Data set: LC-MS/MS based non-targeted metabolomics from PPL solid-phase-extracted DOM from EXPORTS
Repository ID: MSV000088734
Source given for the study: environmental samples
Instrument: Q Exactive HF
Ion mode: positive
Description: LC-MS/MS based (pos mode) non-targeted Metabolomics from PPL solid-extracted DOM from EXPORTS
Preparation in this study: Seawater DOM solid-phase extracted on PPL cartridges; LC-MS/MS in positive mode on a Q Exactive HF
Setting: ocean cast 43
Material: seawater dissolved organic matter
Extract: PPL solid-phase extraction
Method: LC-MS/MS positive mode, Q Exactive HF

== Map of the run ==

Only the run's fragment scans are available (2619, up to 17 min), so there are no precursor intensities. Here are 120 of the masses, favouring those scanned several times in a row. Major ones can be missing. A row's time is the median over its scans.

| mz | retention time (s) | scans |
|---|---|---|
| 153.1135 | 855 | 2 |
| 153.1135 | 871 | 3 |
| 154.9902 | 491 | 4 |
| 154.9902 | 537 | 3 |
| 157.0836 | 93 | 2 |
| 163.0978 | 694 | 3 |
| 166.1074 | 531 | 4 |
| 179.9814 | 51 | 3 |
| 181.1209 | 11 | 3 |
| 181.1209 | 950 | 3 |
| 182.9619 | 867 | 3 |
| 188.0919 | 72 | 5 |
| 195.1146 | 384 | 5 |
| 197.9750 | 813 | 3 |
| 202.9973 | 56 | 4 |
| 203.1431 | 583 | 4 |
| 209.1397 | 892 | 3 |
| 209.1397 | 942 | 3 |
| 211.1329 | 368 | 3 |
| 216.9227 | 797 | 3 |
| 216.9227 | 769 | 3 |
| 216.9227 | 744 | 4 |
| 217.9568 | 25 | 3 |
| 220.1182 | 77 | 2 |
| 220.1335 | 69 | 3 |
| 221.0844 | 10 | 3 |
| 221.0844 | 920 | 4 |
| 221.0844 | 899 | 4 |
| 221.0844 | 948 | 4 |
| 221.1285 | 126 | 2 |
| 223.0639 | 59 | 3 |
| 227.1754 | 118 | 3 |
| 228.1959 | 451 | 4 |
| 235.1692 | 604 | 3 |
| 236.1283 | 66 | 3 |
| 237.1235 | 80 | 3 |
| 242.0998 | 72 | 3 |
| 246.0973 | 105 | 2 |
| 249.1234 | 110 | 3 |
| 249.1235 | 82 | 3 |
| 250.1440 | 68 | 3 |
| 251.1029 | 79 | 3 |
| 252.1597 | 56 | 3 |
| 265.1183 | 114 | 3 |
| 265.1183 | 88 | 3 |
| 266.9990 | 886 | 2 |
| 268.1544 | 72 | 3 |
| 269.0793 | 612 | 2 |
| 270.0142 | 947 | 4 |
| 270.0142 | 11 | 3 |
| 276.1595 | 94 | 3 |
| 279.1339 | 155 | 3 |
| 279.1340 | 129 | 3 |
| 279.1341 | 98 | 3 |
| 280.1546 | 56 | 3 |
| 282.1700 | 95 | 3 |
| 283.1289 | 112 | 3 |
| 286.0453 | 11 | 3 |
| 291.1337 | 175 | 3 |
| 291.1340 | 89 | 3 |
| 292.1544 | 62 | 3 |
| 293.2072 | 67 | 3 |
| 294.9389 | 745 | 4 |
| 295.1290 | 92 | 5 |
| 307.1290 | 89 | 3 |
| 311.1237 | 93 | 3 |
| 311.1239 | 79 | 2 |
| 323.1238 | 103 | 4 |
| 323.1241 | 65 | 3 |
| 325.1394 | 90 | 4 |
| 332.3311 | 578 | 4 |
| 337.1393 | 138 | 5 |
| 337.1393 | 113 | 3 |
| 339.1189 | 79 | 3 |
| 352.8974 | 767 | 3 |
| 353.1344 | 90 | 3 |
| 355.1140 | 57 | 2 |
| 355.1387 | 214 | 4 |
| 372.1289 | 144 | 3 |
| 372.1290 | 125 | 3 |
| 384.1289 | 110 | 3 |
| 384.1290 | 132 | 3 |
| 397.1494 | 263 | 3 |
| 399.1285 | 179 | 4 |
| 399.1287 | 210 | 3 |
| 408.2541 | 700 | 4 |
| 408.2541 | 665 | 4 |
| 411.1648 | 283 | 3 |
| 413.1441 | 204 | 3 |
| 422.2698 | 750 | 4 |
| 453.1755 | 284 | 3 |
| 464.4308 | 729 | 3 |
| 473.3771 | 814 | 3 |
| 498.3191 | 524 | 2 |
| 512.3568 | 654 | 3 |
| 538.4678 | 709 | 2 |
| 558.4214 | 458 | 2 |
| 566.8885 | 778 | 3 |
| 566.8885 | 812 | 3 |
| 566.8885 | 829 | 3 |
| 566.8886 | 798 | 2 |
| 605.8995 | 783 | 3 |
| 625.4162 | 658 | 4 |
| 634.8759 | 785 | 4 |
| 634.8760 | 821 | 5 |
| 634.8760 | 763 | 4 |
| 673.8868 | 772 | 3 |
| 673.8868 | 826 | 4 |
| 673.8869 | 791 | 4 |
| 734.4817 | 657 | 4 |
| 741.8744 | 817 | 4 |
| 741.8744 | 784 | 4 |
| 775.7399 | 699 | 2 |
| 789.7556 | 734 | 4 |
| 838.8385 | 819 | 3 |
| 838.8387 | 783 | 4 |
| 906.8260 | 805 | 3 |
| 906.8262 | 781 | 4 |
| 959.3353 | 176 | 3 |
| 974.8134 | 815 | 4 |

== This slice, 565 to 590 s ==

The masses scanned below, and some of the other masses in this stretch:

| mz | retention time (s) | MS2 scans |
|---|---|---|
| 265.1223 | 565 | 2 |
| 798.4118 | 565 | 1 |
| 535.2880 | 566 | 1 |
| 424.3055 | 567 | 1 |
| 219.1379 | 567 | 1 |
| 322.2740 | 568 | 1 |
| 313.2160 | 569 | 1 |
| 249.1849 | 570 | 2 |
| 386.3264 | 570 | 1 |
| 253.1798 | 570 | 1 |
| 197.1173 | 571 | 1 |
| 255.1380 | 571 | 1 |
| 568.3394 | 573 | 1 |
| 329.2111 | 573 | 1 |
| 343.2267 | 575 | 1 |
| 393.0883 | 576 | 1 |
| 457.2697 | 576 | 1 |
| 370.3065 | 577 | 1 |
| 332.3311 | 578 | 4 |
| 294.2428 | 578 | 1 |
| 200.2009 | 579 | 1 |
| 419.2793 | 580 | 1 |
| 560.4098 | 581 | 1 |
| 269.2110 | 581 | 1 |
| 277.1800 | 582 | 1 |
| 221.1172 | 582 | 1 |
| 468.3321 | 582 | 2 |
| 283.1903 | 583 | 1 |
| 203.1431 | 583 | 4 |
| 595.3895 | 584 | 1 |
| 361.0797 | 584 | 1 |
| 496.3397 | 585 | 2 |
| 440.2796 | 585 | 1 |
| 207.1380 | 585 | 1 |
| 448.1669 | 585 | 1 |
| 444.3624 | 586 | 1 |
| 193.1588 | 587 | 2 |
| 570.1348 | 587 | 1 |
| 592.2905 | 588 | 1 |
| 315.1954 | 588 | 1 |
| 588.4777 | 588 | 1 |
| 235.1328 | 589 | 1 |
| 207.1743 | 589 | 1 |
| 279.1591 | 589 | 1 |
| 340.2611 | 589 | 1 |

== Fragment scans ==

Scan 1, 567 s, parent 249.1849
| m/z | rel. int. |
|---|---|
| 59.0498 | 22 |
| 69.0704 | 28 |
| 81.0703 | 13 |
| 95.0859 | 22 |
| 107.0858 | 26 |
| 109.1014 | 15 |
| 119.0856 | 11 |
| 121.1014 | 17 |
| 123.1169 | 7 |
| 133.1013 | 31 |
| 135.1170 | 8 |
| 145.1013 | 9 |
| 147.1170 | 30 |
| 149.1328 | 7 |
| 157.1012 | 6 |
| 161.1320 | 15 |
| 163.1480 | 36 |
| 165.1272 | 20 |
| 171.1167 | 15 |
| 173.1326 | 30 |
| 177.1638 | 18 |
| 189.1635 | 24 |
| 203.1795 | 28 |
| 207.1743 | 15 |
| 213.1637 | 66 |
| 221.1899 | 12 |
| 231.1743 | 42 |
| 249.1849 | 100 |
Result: The ion is C16H25O2+. Confidence 1.00.
Assigned peaks:
- m/z 59.0498 C3H7O+
- m/z 69.0704 C5H9+
- m/z 81.0703 C6H9+
- m/z 95.0859 C7H11+
- m/z 107.0858 C8H11+
- m/z 109.1014 C8H13+
- m/z 119.0856 C9H11+
- m/z 121.1014 C9H13+
- m/z 123.1169 C9H15+
- m/z 133.1013 C10H13+
- m/z 135.1170 C10H15+
- m/z 145.1013 C11H13+
- m/z 147.1170 C11H15+
- m/z 149.1328 C11H17+
- m/z 161.1320 C12H17+ (C4H8O2 lost)
- m/z 163.1480 C12H19+ (C4H6O2 lost)
- m/z 165.1272 C11H17O+ (C5H8O lost)
- m/z 171.1167 C13H15+
- m/z 173.1326 C13H17+ (C3H8O2 lost)
- m/z 177.1638 C13H21+ (C3H4O2 lost)
- m/z 189.1635 C14H21+ (C2H4O2 lost)
- m/z 203.1795 C15H23+ (CH2O2 lost)
- m/z 207.1743 C14H23O+ (C2H2O lost)
- m/z 213.1637 C16H21+ (2 H2O lost)
- m/z 221.1899 C15H25O+ (CO lost)
- m/z 231.1743 C16H23O+ (H2O lost)
- m/z 249.1849 C16H25O2+ (precursor)

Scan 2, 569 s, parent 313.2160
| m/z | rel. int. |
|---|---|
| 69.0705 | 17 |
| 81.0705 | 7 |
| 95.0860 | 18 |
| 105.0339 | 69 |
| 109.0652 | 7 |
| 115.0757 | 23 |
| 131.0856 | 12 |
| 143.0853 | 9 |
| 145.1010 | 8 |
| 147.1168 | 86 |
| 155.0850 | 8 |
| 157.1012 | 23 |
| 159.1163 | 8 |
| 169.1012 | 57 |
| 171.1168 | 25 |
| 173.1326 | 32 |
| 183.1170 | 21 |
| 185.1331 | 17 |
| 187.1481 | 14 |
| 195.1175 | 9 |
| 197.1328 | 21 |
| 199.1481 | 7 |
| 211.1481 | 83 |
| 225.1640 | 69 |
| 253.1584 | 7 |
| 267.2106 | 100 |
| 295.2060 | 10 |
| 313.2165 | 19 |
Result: The ion is C21H29O2+. Confidence 1.00. Likely class: Prenol lipids.
Assigned peaks:
- m/z 69.0705 C5H9+
- m/z 81.0705 C6H9+
- m/z 95.0860 C7H11+
- m/z 105.0339 C7H5O+
- m/z 109.0652 C7H9O+
- m/z 115.0757 C6H11O2+
- m/z 131.0856 C10H11+
- m/z 143.0853 C11H11+
- m/z 145.1010 C11H13+
- m/z 147.1168 C11H15+
- m/z 157.1012 C12H13+
- m/z 169.1012 C13H13+
- m/z 171.1168 C13H15+
- m/z 173.1326 C13H17+
- m/z 183.1170 C14H15+
- m/z 185.1331 C14H17+
- m/z 187.1481 C14H19+
- m/z 195.1175 C15H15+
- m/z 197.1328 C15H17+
- m/z 199.1481 C15H19+
- m/z 211.1481 C16H19+
- m/z 225.1640 C17H21+ (C4H8O2 lost)
- m/z 253.1584 C18H21O+ (C3H8O lost)
- m/z 267.2106 C20H27+ (CH2O2 lost)
- m/z 295.2060 C21H27O+ (H2O lost)
- m/z 313.2165 C21H29O2+ (precursor)

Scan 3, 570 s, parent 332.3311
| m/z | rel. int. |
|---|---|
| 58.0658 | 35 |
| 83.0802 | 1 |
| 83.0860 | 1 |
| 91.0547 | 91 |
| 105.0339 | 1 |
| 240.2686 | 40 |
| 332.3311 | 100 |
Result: [M]+ of C23H42N: Benzyl-dimethyl-tetradecylammonium, CCCCCCCCCCCCCC[N+](C)(C)Cc1ccccc1, or an isomer much like it. Confidence 0.97.
Assigned peaks:
- m/z 58.0658 C3H8N+
- m/z 91.0547 C7H7+
- m/z 240.2686 C16H34N+ (C7H8 lost)
- m/z 332.3311 C23H42N+ (precursor)

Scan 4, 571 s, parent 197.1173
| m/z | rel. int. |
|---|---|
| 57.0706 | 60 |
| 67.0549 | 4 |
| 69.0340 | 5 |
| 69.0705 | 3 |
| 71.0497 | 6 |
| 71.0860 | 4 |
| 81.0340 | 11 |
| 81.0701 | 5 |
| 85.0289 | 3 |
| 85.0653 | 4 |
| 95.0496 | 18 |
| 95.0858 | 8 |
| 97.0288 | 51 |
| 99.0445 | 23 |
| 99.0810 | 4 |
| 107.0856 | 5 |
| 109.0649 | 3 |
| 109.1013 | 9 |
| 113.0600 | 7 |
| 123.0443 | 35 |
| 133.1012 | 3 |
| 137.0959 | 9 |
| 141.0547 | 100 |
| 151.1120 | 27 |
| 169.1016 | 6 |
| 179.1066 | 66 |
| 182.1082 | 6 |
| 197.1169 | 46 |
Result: Ion C11H17O3+, likely [M+H]+ of C11H16O3; structure open. Confidence 0.80.
Assigned peaks:
- m/z 57.0706 C4H9+
- m/z 67.0549 C5H7+
- m/z 69.0340 C4H5O+
- m/z 71.0497 C4H7O+
- m/z 71.0860 C5H11+
- m/z 81.0340 C5H5O+
- m/z 81.0701 C6H9+
- m/z 85.0653 C5H9O+
- m/z 95.0496 C6H7O+
- m/z 95.0858 C7H11+
- m/z 97.0288 C5H5O2+
- m/z 99.0445 C5H7O2+ (C6H10O lost)
- m/z 99.0810 C6H11O+ (C5H6O2 lost)
- m/z 107.0856 C8H11+ (C3H6O3 lost)
- m/z 109.1013 C8H13+ (C3H4O3 lost)
- m/z 113.0600 C6H9O2+ (C5H8O lost)
- m/z 123.0443 C7H7O2+ (C4H10O lost)
- m/z 137.0959 C9H13O+ (C2H4O2 lost)
- m/z 141.0547 C7H9O3+ (C4H8 lost)
- m/z 151.1120 C10H15O+ (CH2O2 lost)
- m/z 179.1066 C11H15O2+ (H2O lost)
- m/z 197.1169 C11H17O3+ (precursor)

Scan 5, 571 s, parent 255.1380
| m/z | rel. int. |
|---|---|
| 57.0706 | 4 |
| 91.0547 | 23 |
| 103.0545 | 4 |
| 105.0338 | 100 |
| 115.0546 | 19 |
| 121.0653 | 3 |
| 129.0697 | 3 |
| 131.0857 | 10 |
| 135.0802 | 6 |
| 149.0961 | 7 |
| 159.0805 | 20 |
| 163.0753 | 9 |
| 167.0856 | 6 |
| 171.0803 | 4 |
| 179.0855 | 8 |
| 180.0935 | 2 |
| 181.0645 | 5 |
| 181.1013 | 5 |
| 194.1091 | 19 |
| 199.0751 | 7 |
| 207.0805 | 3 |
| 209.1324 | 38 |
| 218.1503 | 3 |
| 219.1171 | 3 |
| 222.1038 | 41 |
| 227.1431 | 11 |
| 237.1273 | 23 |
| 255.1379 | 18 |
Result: Ion C17H19O2+, likely [M+H]+ of C17H18O2; structure open. Confidence 0.87.
Assigned peaks:
- m/z 91.0547 C7H7+
- m/z 103.0545 C8H7+
- m/z 105.0338 C7H5O+
- m/z 115.0546 C9H7+
- m/z 131.0857 C10H11+
- m/z 135.0802 C9H11O+
- m/z 149.0961 C10H13O+
- m/z 159.0805 C11H11O+ (C6H8O lost)
- m/z 163.0753 C10H11O2+ (C7H8 lost)
- m/z 167.0856 C13H11+ (C4H8O2 lost)
- m/z 179.0855 C14H11+ (C3H8O2 lost)
- m/z 181.0645 C13H9O+ (C4H10O lost)
- m/z 181.1013 C14H13+ (C3H6O2 lost)
- m/z 194.1091 C15H14+•
- m/z 199.0751 C13H11O2+ (C4H8 lost)
- m/z 209.1324 C16H17+ (CH2O2 lost)
- m/z 222.1038 C16H14O+•
- m/z 227.1431 C16H19O+ (CO lost)
- m/z 237.1273 C17H17O+ (H2O lost)
- m/z 255.1379 C17H19O2+ (precursor)

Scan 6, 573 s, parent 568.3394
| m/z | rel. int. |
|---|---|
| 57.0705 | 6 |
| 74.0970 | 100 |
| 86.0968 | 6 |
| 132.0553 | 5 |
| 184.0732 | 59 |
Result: The ion is C30H51NO7P+. Confidence 0.98.
Assigned peaks:
- m/z 57.0705 C4H9+
- m/z 74.0970 C4H12N+
- m/z 86.0968 C5H12N+
- m/z 184.0732 C5H15NO4P+

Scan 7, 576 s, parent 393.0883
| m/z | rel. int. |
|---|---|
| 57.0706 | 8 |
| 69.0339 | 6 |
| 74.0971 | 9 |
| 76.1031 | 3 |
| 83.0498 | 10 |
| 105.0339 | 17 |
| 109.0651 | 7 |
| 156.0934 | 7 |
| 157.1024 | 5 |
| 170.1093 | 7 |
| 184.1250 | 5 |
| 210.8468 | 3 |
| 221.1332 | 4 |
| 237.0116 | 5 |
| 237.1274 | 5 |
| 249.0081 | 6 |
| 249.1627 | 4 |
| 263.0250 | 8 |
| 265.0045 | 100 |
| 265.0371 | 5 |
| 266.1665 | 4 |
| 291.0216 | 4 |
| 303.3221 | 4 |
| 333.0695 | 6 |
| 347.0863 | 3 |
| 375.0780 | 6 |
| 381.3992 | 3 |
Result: Fragments with one fitting formula: 109.0651 C7H9O+, 83.0498 C5H7O+, 74.0971 C4H12N+, 69.0339 C4H5O+. Tentative formulas, best first: C19H18N2NaO4S+ 0.10.

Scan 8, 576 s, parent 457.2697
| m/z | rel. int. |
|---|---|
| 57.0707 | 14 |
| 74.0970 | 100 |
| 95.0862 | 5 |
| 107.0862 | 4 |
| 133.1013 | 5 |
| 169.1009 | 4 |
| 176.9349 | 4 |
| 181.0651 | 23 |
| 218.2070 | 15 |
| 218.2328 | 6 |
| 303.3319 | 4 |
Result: Tentative formulas, best first: C26H37N2O5+ 0.63. The first would be C26H36N2O5 as [M+H]+. Assuming C26H37N2O5+: assigned ions: 181.0651 C13H9O+, 169.1009 C13H13+, 133.1013 C10H13+, 95.0862 C7H11+, 74.0970 C4H12N+, 57.0707 C4H9+.

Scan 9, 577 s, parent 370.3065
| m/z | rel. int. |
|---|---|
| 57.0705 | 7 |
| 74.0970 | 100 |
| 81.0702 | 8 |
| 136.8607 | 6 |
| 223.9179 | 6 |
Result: Ion formula probably C20H40N3O3+. Confidence 0.57.
Assigned peaks:
- m/z 57.0705 C4H9+
- m/z 74.0970 C4H12N+
- m/z 81.0702 C6H9+

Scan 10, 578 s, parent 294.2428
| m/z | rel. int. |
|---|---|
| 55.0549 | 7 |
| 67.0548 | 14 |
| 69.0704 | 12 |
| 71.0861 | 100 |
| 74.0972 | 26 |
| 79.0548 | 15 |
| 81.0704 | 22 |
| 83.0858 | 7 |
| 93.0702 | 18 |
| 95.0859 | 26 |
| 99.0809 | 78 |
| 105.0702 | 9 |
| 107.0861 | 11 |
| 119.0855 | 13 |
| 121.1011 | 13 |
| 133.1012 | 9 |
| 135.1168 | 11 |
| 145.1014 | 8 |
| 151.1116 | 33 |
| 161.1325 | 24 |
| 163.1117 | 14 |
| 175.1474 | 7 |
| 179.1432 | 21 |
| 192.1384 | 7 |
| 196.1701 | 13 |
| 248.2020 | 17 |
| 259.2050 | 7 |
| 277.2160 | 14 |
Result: Tentatively the lipid FA 18:3;O amide (C18H31NO2, [M+H]+). Confidence 0.50.
Assigned peaks:
- m/z 55.0549 C4H7+
- m/z 67.0548 C5H7+
- m/z 69.0704 C5H9+
- m/z 71.0861 C5H11+
- m/z 74.0972 C4H12N+
- m/z 79.0548 C6H7+
- m/z 81.0704 C6H9+
- m/z 83.0858 C6H11+
- m/z 93.0702 C7H9+
- m/z 95.0859 C7H11+
- m/z 99.0809 C6H11O+
- m/z 105.0702 C8H9+
- m/z 107.0861 C8H11+
- m/z 119.0855 C9H11+
- m/z 121.1011 C9H13+
- m/z 133.1012 C10H13+
- m/z 135.1168 C10H15+
- m/z 145.1014 C11H13+
- m/z 151.1116 C10H15O+
- m/z 161.1325 C12H17+
- m/z 163.1117 C11H15O+
- m/z 179.1432 C12H19O+
- m/z 192.1384 C12H18NO+
- m/z 196.1701 C12H22NO+ (C6H10O lost)
- m/z 248.2020 C16H26NO+ (C2H6O lost)

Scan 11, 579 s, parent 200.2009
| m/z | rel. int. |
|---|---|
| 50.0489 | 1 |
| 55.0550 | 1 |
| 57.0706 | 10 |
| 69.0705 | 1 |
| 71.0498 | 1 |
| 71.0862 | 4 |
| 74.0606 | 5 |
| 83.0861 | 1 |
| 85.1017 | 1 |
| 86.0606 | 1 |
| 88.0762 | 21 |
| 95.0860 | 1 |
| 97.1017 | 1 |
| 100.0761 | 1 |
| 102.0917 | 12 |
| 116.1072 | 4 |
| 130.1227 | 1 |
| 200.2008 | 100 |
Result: [M+H]+ of C12H25NO; probably Dodecanamide, CCCCCCCCCCCC(N)=O or a near isomer. Confidence 0.76.
Assigned peaks:
- m/z 55.0550 C4H7+
- m/z 57.0706 C4H9+
- m/z 69.0705 C5H9+
- m/z 71.0498 C4H7O+
- m/z 71.0862 C5H11+
- m/z 74.0606 C3H8NO+
- m/z 83.0861 C6H11+
- m/z 85.1017 C6H13+
- m/z 88.0762 C4H10NO+
- m/z 100.0761 C5H10NO+
- m/z 102.0917 C5H12NO+ (C7H14 lost)
- m/z 116.1072 C6H14NO+ (C6H12 lost)
- m/z 130.1227 C7H16NO+ (C5H10 lost)
- m/z 200.2008 C12H26NO+ (precursor)

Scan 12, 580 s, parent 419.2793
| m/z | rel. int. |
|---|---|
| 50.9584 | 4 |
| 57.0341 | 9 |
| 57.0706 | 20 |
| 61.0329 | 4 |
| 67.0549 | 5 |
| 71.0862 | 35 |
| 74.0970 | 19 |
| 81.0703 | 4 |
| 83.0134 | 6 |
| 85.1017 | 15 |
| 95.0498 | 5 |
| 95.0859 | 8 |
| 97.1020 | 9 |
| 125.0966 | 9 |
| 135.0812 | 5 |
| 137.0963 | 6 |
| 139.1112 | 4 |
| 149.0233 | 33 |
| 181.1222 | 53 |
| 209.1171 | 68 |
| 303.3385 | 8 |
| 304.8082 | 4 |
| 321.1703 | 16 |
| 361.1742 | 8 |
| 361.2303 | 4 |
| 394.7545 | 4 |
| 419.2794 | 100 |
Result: [M+H]+ of C25H38O5; probably smenopyrone, CCc1oc(C(C)C(O)C(C)C2=C(C)C(=O)C(C)C(C(C)CC)O2)c(C)c(=O)c1C or a near isomer. Confidence 0.83.
Ranked candidates for C25H38O5 [M+H]+:
- 46% smenopyrone, CCc1oc(C(C)C(O)C(C)C2=C(C)C(=O)C(C)C(C(C)CC)O2)c(C)c(=O)c1C
- 54% other
Assigned peaks:
- m/z 57.0341 C3H5O+
- m/z 57.0706 C4H9+
- m/z 67.0549 C5H7+
- m/z 71.0862 C5H11+
- m/z 81.0703 C6H9+
- m/z 83.0134 C4H3O2+
- m/z 85.1017 C6H13+
- m/z 95.0498 C6H7O+
- m/z 95.0859 C7H11+
- m/z 97.1020 C7H13+
- m/z 125.0966 C8H13O+
- m/z 135.0812 C9H11O+
- m/z 137.0963 C9H13O+
- m/z 139.1112 C9H15O+
- m/z 149.0233 C8H5O3+
- m/z 181.1222 C11H17O2+
- m/z 209.1171 C12H17O3+
- m/z 321.1703 C18H25O5+ (C7H14 lost)
- m/z 419.2794 C25H39O5+ (precursor)

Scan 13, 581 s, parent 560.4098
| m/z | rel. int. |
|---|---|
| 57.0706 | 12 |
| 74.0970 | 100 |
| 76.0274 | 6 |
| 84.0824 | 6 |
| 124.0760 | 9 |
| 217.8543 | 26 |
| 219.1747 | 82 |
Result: Tentative formulas, best first: C37H54NO3+ 0.70. Assuming C37H54NO3+: peaks explained: 219.1747 C15H23O+, 124.0760 C7H10NO+, 74.0970 C4H12N+, 57.0706 C4H9+.

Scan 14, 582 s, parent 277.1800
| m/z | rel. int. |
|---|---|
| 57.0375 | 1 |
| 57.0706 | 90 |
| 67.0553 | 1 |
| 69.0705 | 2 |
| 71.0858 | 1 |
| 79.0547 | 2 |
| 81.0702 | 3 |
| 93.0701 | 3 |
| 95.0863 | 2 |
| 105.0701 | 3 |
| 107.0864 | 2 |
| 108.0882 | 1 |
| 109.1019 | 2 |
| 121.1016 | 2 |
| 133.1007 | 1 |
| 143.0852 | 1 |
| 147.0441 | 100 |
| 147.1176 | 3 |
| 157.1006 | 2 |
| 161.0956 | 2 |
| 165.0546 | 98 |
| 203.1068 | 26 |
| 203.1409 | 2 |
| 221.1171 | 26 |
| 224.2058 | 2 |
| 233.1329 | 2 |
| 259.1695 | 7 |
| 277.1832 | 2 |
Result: [M+H]+ of C17H24O3, probably 3,5-Di-tert-butyl-4-hydroxycinnamic acid, (E)-, CC(C)(C)c1cc(C=CC(=O)O)cc(C(C)(C)C)c1O. Confidence 0.71.
Ranked candidates for C17H24O3 [M+H]+:
- 71% 3,5-Di-tert-butyl-4-hydroxycinnamic acid, (E)-, CC(C)(C)c1cc(C=CC(=O)O)cc(C(C)(C)C)c1O
- 4% 6,8-ditert-butyl-2-hydroxy-2,3-dihydrochromen-4-one, CC(C)(C)c1cc2c(c(C(C)(C)C)c1)OC(O)CC2=O
- 25% other
Assigned peaks:
- m/z 57.0706 C4H9+
- m/z 147.0441 C9H7O2+ coumaroyl acylium
- m/z 165.0546 C9H9O3+
- m/z 203.1068 C13H15O2+ (C4H10O lost)
- m/z 221.1171 C13H17O3+ (C4H8 lost)
- m/z 259.1695 C17H23O2+ (H2O lost)
- m/z 277.1832 C17H25O3+ (precursor)

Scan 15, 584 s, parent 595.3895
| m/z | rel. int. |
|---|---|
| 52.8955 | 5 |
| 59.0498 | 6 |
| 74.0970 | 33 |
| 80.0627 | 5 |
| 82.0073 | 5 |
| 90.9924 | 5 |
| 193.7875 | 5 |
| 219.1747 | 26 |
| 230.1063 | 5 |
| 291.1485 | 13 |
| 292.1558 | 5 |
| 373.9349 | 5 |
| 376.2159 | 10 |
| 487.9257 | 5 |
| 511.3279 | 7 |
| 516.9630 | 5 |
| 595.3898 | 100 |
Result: Fragments with one fitting formula: 74.0970 C4H12N+, 59.0498 C3H7O+.

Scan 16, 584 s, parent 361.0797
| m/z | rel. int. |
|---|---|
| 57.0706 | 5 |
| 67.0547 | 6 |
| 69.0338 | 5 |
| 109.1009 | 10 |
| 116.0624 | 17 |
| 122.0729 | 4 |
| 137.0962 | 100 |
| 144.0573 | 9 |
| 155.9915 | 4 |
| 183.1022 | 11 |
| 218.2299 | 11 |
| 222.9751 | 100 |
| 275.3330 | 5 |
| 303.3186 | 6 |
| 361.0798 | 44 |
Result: Tentative formulas, best first: C13H18N2O8P+ 0.72. The first would be C13H17N2O8P as [M+H]+. Assuming C13H18N2O8P+: fragment formulas: 222.9751 C4H4N2O7P+, 183.1022 C10H15O3+, 137.0962 C9H13O+, 109.1009 C8H13+, 69.0338 C4H5O+, 67.0547 C5H7+, 57.0706 C4H9+.

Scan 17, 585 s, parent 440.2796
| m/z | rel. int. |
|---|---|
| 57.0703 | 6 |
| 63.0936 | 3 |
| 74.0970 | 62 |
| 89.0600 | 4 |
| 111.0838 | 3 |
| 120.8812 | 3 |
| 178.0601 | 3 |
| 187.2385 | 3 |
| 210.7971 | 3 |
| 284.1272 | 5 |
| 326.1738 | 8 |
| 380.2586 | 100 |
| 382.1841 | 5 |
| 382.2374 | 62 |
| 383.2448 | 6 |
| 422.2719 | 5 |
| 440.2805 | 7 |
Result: Losses from the precursor: C2H4O2 to 380.2586. Fragments with one fitting formula: 74.0970 C4H12N+, 57.0703 C4H9+.

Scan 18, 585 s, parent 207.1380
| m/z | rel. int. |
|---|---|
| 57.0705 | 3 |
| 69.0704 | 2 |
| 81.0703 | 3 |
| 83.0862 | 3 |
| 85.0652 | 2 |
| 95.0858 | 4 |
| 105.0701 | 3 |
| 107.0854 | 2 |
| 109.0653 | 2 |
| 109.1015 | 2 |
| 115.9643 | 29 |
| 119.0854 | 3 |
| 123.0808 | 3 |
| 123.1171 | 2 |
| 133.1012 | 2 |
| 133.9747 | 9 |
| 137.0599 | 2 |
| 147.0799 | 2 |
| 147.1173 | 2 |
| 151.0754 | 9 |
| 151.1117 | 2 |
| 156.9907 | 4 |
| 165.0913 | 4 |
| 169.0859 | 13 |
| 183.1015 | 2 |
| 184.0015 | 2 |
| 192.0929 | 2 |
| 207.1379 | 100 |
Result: The ion is C13H19O2+.

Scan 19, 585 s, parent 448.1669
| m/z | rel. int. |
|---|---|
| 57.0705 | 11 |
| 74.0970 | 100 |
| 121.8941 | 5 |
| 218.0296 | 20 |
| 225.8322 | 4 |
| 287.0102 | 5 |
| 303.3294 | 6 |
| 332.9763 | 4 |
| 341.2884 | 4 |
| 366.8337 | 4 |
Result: Fragments with one fitting formula: 74.0970 C4H12N+, 57.0705 C4H9+. Tentative formulas, best first: C15H30NO14+ 0.22.

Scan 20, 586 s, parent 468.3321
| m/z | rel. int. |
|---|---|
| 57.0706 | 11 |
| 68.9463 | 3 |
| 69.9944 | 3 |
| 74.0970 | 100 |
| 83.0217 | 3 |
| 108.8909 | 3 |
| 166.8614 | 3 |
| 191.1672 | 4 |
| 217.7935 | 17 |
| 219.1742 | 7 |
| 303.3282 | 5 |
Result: Fragments with one fitting formula: 74.0970 C4H12N+. Tentative formulas, best first: C26H46NO6+ 0.27.

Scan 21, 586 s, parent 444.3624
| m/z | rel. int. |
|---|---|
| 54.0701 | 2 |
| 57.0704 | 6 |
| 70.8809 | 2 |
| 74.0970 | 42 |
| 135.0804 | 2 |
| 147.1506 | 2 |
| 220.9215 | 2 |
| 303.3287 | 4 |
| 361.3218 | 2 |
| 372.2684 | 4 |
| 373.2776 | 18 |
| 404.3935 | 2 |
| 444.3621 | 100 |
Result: Tentative formulas, best first: C32H46N+ 0.89. Assuming C32H46N+: assigned product ions: 74.0970 C4H12N+, 57.0704 C4H9+.

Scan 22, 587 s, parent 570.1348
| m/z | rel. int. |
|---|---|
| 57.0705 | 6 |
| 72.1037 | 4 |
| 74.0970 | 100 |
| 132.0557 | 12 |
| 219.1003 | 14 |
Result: Fragments with one fitting formula: 132.0557 C7H6N3+, 74.0970 C4H12N+, 57.0705 C4H9+.

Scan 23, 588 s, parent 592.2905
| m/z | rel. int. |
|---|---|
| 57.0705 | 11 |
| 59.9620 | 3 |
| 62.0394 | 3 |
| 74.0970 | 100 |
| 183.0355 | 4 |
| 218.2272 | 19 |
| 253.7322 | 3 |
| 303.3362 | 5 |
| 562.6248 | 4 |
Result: Tentative formulas, best first: C34H42NO8+ 0.51. The first would be C34H41NO8 as [M+H]+. Assuming C34H42NO8+: fragment formulas: 74.0970 C4H12N+, 57.0705 C4H9+.

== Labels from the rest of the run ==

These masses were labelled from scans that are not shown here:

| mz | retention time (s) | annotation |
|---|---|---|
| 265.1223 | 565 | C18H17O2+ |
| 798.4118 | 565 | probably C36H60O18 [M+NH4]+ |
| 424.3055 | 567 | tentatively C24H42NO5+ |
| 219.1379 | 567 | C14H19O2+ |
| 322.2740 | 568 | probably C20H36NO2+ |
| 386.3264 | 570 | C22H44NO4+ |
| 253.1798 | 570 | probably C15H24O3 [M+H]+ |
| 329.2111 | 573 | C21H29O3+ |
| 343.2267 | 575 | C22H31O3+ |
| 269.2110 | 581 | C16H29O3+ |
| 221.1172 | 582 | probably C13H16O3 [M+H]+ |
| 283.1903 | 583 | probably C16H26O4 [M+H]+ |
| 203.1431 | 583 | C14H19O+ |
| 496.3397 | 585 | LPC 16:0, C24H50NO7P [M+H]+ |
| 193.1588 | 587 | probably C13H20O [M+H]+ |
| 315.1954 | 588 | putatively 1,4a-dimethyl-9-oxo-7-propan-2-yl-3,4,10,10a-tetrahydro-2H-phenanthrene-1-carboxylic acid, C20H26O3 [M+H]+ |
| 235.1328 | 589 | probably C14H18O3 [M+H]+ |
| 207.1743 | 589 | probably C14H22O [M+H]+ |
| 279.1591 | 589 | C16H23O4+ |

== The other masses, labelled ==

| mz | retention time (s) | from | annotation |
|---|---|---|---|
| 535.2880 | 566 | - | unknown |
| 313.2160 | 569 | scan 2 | C21H29O2+ |
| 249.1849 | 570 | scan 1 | C16H25O2+ |
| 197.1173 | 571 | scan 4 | probably C11H16O3 [M+H]+ |
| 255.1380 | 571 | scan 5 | probably C17H18O2 [M+H]+ |
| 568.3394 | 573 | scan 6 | C30H51NO7P+ |
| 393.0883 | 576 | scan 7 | unknown |
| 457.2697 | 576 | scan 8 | unknown |
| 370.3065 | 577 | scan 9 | tentatively C20H40N3O3+ |
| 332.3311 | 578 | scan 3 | Benzyl-dimethyl-tetradecylammonium or an isomer, C23H42N [M]+, usually a lab contaminant |
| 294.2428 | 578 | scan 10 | tentatively FA 18:3;O amide, C18H31NO2 [M+H]+ |
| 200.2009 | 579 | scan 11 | likely Dodecanamide or an isomer, C12H25NO [M+H]+, usually a lab contaminant |
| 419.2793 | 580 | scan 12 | likely smenopyrone or an isomer, C25H38O5 [M+H]+ |
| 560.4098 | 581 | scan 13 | unknown |
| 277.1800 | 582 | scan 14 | likely 3,5-Di-tert-butyl-4-hydroxycinnamic acid, (E)-, C17H24O3 [M+H]+, usually a lab contaminant |
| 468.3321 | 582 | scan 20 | unknown |
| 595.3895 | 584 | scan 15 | unknown |
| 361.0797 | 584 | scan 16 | unknown |
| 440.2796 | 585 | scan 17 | unknown |
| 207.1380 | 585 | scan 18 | probably C13H19O2+ |
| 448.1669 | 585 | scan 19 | unknown |
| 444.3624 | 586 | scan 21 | unknown |
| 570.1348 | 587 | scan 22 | unknown |
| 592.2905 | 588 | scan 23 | unknown |
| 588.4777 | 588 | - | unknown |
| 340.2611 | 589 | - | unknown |